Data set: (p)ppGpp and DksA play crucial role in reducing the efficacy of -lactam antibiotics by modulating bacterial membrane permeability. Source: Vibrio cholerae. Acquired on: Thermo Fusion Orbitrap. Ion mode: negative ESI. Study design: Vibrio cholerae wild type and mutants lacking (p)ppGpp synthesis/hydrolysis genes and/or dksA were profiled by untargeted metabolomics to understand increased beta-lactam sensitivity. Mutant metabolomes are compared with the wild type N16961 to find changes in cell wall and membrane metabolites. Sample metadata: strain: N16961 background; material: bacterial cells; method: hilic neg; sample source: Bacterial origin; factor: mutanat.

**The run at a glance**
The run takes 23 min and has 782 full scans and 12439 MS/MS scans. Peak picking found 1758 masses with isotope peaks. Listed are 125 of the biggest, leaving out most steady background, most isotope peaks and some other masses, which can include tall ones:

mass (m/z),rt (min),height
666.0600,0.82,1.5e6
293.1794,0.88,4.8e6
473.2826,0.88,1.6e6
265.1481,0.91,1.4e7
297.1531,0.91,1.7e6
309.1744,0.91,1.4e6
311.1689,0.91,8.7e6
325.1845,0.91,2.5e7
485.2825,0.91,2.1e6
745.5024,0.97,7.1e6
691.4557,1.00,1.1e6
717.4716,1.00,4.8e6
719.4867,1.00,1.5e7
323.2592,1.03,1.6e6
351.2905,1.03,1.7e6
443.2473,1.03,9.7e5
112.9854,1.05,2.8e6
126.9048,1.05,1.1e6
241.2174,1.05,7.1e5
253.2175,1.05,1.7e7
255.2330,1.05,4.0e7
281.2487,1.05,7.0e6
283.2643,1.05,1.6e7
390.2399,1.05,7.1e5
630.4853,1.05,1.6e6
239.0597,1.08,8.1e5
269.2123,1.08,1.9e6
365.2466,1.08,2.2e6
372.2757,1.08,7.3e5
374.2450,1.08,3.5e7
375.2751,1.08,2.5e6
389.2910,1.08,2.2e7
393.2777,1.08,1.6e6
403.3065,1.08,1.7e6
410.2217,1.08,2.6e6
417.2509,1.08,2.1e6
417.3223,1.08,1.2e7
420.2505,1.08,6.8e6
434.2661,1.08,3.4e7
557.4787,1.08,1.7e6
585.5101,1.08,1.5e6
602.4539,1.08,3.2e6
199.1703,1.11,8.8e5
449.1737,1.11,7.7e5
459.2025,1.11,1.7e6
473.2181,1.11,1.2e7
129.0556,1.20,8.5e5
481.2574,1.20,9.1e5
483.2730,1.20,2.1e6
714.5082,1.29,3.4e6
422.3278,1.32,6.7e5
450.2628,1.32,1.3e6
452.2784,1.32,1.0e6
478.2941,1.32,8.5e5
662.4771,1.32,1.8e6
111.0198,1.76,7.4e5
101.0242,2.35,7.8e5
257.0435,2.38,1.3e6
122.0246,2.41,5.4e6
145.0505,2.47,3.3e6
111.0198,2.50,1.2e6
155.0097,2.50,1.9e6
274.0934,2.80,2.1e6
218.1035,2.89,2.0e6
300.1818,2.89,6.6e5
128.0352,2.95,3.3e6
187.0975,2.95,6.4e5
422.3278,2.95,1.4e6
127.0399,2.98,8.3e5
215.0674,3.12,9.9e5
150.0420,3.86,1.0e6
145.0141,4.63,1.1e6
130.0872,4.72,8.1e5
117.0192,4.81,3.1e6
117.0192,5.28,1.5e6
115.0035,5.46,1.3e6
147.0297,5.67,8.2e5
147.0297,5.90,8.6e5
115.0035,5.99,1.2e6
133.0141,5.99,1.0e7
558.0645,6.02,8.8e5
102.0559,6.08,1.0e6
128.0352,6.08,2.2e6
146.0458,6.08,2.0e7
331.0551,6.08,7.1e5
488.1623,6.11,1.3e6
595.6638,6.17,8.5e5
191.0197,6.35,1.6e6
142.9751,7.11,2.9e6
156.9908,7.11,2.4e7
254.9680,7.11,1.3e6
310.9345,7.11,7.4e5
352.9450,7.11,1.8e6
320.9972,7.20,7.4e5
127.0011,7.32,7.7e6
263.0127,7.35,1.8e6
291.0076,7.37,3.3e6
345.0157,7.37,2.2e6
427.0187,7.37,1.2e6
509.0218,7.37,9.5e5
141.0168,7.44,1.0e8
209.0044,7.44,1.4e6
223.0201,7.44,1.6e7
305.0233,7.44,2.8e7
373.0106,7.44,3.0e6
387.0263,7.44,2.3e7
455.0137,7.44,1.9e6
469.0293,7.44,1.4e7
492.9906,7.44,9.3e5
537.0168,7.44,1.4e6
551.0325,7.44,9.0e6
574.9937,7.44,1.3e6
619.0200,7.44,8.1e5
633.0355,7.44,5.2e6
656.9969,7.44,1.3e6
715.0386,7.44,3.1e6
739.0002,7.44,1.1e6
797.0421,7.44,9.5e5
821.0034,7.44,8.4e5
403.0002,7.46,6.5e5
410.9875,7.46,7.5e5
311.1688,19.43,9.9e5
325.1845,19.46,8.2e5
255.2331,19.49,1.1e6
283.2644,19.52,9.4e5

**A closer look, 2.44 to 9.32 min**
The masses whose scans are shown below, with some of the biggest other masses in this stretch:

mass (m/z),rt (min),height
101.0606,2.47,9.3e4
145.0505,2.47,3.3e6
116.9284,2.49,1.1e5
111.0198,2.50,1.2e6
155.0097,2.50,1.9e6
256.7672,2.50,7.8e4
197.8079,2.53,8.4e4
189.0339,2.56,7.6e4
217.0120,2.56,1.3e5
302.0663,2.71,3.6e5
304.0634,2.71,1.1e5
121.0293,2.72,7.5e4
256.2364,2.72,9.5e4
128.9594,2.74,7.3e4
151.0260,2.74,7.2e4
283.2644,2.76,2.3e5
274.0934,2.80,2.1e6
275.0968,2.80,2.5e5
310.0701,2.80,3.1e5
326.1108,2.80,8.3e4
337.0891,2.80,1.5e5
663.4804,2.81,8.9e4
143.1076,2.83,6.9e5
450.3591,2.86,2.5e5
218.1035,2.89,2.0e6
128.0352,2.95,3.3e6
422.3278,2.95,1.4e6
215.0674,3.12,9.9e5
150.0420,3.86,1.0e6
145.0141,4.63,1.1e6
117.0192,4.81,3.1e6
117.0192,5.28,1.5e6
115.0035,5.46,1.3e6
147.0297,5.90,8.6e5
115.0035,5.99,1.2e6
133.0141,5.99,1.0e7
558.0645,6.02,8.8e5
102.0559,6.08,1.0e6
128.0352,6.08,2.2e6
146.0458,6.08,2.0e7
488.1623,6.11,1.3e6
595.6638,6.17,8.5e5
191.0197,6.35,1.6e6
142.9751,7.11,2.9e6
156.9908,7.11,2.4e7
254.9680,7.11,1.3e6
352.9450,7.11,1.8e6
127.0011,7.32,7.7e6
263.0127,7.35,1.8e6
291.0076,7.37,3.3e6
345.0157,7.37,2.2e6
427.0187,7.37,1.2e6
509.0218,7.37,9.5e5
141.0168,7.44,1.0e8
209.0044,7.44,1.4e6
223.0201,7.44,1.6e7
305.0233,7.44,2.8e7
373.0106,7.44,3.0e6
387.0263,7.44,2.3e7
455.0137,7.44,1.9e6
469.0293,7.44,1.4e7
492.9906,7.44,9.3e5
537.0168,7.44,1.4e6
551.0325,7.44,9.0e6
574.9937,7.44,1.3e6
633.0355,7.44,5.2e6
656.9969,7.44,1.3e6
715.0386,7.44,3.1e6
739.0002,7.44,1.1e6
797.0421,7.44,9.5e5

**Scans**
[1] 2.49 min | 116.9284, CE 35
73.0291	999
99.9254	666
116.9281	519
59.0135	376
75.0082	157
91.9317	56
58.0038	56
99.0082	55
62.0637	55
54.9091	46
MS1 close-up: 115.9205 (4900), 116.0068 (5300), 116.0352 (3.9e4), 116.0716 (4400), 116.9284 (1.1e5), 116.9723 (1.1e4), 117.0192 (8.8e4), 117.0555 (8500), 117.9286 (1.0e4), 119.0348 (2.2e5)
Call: No confident match or formula. The spectrum may be mixed.

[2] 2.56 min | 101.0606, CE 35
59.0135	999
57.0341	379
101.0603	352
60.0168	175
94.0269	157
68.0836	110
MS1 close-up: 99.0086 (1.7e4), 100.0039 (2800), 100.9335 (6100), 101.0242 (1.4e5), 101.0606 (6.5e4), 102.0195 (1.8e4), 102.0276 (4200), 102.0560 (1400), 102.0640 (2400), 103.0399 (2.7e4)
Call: Likely formula C5H10O2 ([M-H]-, ion C5H9O2-). (p = 0.78) The spectrum may be mixed.
Structure candidates for C5H10O2 [M-H]-, most likely first: isovalerate, CC(C)CC(=O)O, p=0.31; Propyl acetate, CCCOC(C)=O, p=0.11; Isopropyl acetate, CC(=O)OC(C)C, p=0.07; Pivalic acid, CC(C)(C)C(=O)O, p=0.05; Methyl isobutyrate, COC(=O)C(C)C, p=0.04; not listed, p=0.42
Fragment ions: m/z 57.0341 C3H5O- loss of C2H4O; m/z 59.0135 C2H3O2- loss of C3H6; m/z 101.0603 C5H9O2- (precursor)

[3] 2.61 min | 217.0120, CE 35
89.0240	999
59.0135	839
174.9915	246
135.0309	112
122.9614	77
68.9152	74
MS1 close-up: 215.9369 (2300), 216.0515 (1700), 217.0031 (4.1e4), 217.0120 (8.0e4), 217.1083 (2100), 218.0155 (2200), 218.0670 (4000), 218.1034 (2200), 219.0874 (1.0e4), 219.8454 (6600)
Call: Candidate ion formulas, none certain: C4H10O8P-, score 0.85. Assuming C4H10O8P-: fragments: 89.0240 C3H5O3-, 59.0135 C2H3O2-.

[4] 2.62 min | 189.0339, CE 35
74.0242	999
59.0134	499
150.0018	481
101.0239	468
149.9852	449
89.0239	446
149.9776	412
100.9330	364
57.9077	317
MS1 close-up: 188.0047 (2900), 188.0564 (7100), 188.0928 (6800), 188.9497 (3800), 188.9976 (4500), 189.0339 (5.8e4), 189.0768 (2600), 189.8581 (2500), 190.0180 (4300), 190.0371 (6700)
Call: Likely formula C6H10N2O3S ([M-H]-, ion C6H9N2O3S-). (p = 0.93). Class: Carboxylic acids and derivatives. This scan alone may not settle the call.
Structure candidates for C6H10N2O3S [M-H]-, most likely first: 2-[[(4R)-1,3-thiazolidine-4-carbonyl]amino]acetic acid, O=C(O)CNC(=O)C1CSCN1 (in silico), p=0.20; not listed, p=0.80
Fragment ions: m/z 59.0134 C2H3O2- loss of C4H6N2OS; m/z 74.0242 C2H4NO2- loss of C4H5NOS; m/z 89.0239 C3H5O3- loss of C3H4N2S; m/z 101.0239 C4H5O3- loss of C2H4N2S

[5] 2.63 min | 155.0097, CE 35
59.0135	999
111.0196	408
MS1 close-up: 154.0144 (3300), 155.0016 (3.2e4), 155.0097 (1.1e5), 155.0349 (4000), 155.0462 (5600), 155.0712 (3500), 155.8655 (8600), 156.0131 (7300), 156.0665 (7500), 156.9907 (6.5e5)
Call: Likely formula C5H4N2O4 ([M-H]-, ion C5H3N2O4-). (p = 0.90).
Structure candidates for C5H4N2O4 [M-H]-, most likely first: Orotic acid, O=C(O)c1cc(O)nc(O)n1, p=0.26; 4-hydroxy-6-oxo-3H-pyridazine-3-carboxylic acid, O=C1C=C(O)C(C(=O)O)N=N1, p=0.05; 2-acetyloxyimino-2-cyanoacetic acid, CC(=O)ON=C(C#N)C(=O)O, p=0.04; not listed, p=0.65
Fragment ions: m/z 59.0135 C2H3O2- loss of C3N2O2; m/z 111.0196 C4H3N2O2- loss of CO2

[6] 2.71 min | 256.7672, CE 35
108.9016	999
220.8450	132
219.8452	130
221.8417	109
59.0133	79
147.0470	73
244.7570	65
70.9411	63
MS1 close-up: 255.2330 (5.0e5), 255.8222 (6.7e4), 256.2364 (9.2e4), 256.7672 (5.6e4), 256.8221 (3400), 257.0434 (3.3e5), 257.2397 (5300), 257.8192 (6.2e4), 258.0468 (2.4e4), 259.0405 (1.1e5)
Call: Reads as inorganic or metal-containing ion. (p = 0.80) The spectrum may be mixed.

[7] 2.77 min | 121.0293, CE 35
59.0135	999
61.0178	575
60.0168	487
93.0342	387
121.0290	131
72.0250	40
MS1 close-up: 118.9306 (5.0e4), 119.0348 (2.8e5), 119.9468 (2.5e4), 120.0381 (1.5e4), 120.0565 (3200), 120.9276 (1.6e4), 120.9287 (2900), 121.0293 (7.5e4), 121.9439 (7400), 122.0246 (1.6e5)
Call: Likely formula C7H6O2 ([M-H]-, ion C7H5O2-).

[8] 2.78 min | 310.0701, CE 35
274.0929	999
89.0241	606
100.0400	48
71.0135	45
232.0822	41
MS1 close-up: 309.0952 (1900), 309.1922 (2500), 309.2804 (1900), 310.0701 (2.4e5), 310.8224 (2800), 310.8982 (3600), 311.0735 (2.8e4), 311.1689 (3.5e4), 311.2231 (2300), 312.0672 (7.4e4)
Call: Likely formula C11H17NO7 ([M+Cl]-, ion C11H17ClNO7-). (p = 0.90).
Structure candidates for C11H17NO7 [M+Cl]-, most likely first: CC(O)=NC1C2OCC(O2)C(O)C1OC(C)C(=O)O, p=0.48; CC(=O)NC1C2COC(O2)C(O)C1OC(C)C(=O)O, p=0.03; not listed, p=0.49
Fragment ions: m/z 71.0135 C3H3O2-; m/z 89.0241 C3H5O3-; m/z 100.0400 C4H6NO2-; m/z 232.0822 C9H14NO6- loss of C2H3ClO; m/z 274.0929 C11H16NO7- loss of HCl

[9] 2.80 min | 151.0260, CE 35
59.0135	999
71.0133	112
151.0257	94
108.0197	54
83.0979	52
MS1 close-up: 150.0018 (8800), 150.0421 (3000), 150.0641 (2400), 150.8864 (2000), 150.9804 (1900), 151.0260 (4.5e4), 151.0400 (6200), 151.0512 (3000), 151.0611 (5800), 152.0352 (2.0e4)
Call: Tentative composition C5H3N4O2-.

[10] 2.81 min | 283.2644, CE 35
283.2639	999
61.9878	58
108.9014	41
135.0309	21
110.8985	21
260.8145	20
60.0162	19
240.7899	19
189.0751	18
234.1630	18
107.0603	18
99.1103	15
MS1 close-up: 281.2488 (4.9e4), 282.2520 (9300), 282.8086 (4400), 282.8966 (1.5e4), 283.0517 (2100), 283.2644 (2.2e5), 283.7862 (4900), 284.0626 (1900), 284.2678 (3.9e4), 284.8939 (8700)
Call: Tentative composition C18H35O2-.

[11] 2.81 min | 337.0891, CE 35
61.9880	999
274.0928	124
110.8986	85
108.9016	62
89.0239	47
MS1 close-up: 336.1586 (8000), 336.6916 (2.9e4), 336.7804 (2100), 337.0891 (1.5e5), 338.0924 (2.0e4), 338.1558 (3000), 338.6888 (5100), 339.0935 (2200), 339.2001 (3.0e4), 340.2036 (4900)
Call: Elutes with scan 8, and the two masses fit one molecule, C11H17NO7, as [M+Cl]- there and [M+NO3]- here. The ion is then C11H17N2O10-.
Fragment ions: m/z 89.0239 C3H5O3-

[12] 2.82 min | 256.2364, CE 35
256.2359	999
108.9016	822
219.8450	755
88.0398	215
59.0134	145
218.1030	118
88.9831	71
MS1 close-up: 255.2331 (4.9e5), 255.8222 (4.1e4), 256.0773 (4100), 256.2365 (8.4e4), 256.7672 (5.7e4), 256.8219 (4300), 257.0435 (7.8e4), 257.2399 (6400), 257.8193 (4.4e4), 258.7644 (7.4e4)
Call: Composition C16H31O2-; not identified further. The selected precursor is its M+1 isotope peak. The spectrum may be mixed.

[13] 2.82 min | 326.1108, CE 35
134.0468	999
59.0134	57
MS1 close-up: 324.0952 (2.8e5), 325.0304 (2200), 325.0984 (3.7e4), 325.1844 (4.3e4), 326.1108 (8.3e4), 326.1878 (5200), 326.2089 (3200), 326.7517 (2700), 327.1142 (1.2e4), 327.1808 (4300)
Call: [M+CH3COO]- of C10H13N5O4; a weak lead is Adenosine, Nc1ncnc2c1ncn2C1OC(CO)C(O)C1O or something close to it. (p = 0.61).
Structure candidates for C10H13N5O4 [M+CH3COO]-, most likely first: Adenosine, Nc1ncnc2c1ncn2C1OC(CO)C(O)C1O, p=0.18; not listed, p=0.82
Fragment ions: m/z 59.0134 C2H3O2-; m/z 134.0468 C5H4N5- loss of C7H12O6

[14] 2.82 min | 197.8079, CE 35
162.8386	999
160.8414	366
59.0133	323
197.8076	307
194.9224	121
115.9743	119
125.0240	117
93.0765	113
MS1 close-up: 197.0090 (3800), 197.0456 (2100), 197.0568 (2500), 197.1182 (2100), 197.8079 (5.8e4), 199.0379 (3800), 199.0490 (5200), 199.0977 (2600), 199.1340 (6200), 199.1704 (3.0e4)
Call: Reads as inorganic or metal-containing ion. (p = 0.80)

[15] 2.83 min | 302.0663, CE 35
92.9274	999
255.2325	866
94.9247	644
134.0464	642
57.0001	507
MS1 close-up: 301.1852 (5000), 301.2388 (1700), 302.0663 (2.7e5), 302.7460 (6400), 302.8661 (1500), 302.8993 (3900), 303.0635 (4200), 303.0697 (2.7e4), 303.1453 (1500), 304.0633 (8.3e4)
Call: Comes out with scan 13, and together they fit one molecule, C10H13N5O4, as [M+CH3COO]- there and [M+Cl]- here. So this ion is probably C10H13ClN5O4-.

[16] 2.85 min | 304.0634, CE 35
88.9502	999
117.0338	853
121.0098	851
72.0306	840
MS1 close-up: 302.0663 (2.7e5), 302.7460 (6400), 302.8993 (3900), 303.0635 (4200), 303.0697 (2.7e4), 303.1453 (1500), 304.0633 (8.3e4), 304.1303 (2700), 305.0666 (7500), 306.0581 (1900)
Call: Tentative composition C10H13ClN5O4-. The selected precursor is its M+2 isotope peak.

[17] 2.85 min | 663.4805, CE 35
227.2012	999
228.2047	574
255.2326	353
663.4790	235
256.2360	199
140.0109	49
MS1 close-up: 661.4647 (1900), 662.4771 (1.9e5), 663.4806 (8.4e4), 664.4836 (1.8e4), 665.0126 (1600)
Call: Lipid PE 30:0 (C35H70NO8P, [M-H]-); chains and positions are not fixed. The selected precursor is its M+1 isotope peak. (p = 0.92)

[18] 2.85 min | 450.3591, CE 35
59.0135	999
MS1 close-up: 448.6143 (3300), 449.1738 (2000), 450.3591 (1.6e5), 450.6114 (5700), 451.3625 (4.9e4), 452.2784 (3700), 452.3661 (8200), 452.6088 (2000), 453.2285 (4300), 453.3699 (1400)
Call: Tentative composition C27H48NO4-. (p = 0.82).
Fragment ions: m/z 59.0135 C2H3O2-

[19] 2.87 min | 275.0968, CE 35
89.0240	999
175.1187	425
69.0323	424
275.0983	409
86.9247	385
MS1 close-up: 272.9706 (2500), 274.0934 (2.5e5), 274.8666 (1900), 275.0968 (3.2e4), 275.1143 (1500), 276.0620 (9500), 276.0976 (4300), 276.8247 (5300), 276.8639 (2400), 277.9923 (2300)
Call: Composition C11H16NO7-; not identified further. The selected precursor is its M+1 isotope peak.

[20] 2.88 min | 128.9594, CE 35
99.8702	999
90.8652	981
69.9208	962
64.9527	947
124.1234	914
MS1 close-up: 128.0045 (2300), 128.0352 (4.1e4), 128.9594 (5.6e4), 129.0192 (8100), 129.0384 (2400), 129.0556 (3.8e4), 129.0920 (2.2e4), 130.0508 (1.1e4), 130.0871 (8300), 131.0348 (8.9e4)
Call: Reads as inorganic or metal-containing ion. (p = 0.65) The spectrum may be mixed.

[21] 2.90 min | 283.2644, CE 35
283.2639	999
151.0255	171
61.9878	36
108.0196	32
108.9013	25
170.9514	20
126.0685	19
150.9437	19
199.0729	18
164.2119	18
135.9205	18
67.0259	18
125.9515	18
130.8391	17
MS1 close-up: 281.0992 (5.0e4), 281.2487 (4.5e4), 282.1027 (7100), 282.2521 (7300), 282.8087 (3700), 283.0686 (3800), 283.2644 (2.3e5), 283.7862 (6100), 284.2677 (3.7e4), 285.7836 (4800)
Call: Tentative composition C18H35O2-.

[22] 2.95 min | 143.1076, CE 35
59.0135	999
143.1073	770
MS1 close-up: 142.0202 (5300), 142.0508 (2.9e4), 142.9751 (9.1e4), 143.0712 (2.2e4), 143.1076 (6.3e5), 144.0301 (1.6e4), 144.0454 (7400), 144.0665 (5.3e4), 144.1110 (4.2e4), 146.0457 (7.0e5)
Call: Likely formula C8H16O2 ([M-H]-, ion C8H15O2-). This scan alone may not settle the call. (p = 0.74).
Structure candidates for C8H16O2 [M-H]-, most likely first: Hexyl acetate, CCCCCCOC(C)=O, p=0.22; not listed, p=0.78
Fragment ions: m/z 59.0135 C2H3O2- loss of C6H12; m/z 143.1073 C8H15O2- (precursor)

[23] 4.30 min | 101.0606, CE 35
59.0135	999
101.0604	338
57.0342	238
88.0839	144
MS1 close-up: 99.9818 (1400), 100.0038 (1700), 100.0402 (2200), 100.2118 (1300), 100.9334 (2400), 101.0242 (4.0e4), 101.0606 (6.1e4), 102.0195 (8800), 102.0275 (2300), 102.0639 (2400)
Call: Likely formula C5H10O2 ([M-H]-, ion C5H9O2-). This scan alone may not settle the call. (p = 0.74).
Structure candidates for C5H10O2 [M-H]-, most likely first: isovalerate, CC(C)CC(=O)O, p=0.25; Propyl acetate, CCCOC(C)=O, p=0.09; Isopropyl acetate, CC(=O)OC(C)C, p=0.06; Pivalic acid, CC(C)(C)C(=O)O, p=0.04; Methyl isobutyrate, COC(=O)C(C)C, p=0.03; not listed, p=0.53
Fragment ions: m/z 57.0342 C3H5O- loss of C2H4O; m/z 59.0135 C2H3O2- loss of C3H6; m/z 101.0604 C5H9O2- (precursor)

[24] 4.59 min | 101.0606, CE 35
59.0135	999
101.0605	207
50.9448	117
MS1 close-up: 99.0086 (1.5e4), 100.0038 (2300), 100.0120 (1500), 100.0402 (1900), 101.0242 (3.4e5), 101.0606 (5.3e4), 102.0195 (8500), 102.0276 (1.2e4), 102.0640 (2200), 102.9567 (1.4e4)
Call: Tentative composition C5H9O2-. (p = 0.83) The spectrum may be mixed.
Fragment ions: m/z 59.0135 C2H3O2- loss of C3H6; m/z 101.0605 C5H9O2- (precursor)

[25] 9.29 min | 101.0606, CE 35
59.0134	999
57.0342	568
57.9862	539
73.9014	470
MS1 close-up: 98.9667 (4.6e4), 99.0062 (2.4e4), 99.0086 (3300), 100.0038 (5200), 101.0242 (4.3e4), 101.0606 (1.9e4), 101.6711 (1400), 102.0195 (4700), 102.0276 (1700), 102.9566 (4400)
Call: Composition C5H9O2-; not identified further. (p = 0.93).
Fragment ions: m/z 57.0342 C3H5O- loss of C2H4O; m/z 59.0134 C2H3O2- loss of C3H6

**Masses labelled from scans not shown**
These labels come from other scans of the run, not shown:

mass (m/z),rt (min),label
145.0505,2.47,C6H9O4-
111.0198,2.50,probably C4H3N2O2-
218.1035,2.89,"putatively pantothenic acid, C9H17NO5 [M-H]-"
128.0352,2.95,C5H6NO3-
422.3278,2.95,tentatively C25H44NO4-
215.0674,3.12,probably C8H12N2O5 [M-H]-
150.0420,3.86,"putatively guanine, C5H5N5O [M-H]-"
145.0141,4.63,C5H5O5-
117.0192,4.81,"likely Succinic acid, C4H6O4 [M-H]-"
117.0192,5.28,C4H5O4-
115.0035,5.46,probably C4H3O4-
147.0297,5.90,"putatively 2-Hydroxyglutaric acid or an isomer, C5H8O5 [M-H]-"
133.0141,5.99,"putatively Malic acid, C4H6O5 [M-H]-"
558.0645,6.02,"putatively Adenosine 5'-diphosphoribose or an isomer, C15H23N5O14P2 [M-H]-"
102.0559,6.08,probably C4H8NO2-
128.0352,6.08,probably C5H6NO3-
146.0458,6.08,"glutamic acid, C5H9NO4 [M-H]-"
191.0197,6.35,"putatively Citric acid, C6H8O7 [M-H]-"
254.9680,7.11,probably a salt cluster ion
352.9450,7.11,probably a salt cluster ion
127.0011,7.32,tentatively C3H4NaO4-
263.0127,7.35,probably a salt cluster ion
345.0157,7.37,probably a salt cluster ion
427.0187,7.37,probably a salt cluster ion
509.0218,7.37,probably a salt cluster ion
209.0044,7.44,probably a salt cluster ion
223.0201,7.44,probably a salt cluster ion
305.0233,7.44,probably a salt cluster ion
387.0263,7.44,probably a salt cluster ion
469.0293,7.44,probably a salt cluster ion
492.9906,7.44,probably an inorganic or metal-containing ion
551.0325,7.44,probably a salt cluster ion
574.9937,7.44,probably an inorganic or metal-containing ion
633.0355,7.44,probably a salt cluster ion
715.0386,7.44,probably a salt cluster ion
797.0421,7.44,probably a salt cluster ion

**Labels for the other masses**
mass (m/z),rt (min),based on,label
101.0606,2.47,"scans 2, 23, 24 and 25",probably C5H10O2 [M-H]- (the spectrum may be mixed)
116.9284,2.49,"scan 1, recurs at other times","unknown (perhaps background, or a peak's tail)"
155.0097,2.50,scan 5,probably C5H4N2O4 [M-H]-
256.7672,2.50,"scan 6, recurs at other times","probably an inorganic or metal-containing ion (perhaps background, or a peak's tail)"
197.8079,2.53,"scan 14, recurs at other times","probably an inorganic or metal-containing ion (perhaps background, or a peak's tail)"
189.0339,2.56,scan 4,probably C6H10N2O3S [M-H]-
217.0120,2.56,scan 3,unknown
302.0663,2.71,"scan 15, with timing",probably [M+Cl]- of the molecule that gives 326.1108 (tentatively Adenosine or an isomer)
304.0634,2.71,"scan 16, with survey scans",probably an isotope peak of 302.0663
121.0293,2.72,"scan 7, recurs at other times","probably C7H6O2 [M-H]- (perhaps background, or a peak's tail)"
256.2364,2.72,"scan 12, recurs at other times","perhaps an isotope peak of C16H31O2- (perhaps background, or a peak's tail)"
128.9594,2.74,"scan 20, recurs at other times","probably an inorganic or metal-containing ion (perhaps background, or a peak's tail)"
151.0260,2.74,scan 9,tentatively C5H3N4O2-
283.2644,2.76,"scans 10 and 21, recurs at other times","tentatively C18H35O2- (perhaps background, or a peak's tail)"
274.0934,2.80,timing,probably [M-H]- of the molecule that gives 310.0701 (C11H17NO7)
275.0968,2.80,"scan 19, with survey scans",probably an isotope peak of 274.0934
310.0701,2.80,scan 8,probably C11H17NO7 [M+Cl]-
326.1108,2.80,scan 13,"tentatively Adenosine or an isomer, C10H13N5O4 [M+CH3COO]-"
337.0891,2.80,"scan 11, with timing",probably [M+NO3]- of the molecule that gives 310.0701 (C11H17NO7)
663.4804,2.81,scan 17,perhaps an isotope peak of C35H69NO8P-
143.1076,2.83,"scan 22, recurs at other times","probably C8H16O2 [M-H]- (perhaps background, or a peak's tail)"
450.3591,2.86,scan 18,tentatively C27H48NO4-
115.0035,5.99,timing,probably [M-H-H2O]- of the molecule that gives 133.0141 (putatively Malic acid)
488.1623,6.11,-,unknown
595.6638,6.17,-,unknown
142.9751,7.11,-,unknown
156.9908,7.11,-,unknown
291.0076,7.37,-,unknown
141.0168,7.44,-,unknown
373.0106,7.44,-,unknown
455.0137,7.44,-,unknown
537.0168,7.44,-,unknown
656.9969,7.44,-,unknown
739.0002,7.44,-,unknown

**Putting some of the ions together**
- At 2.80 min, 2 masses probably come from one molecule, tentatively Adenosine or an isomer (C10H13N5O4): 326.1108 [M+CH3COO]- and 302.0663 [M+Cl]-.
- At 2.80 min, 3 masses probably come from one molecule, C11H17NO7: 310.0701 [M+Cl]-, 274.0934 [M-H]- and 337.0891 [M+NO3]-.
- At 5.99 min, 2 masses probably come from one molecule, putatively Malic acid (C4H6O5): 133.0141 [M-H]- and 115.0035 [M-H-H2O]-.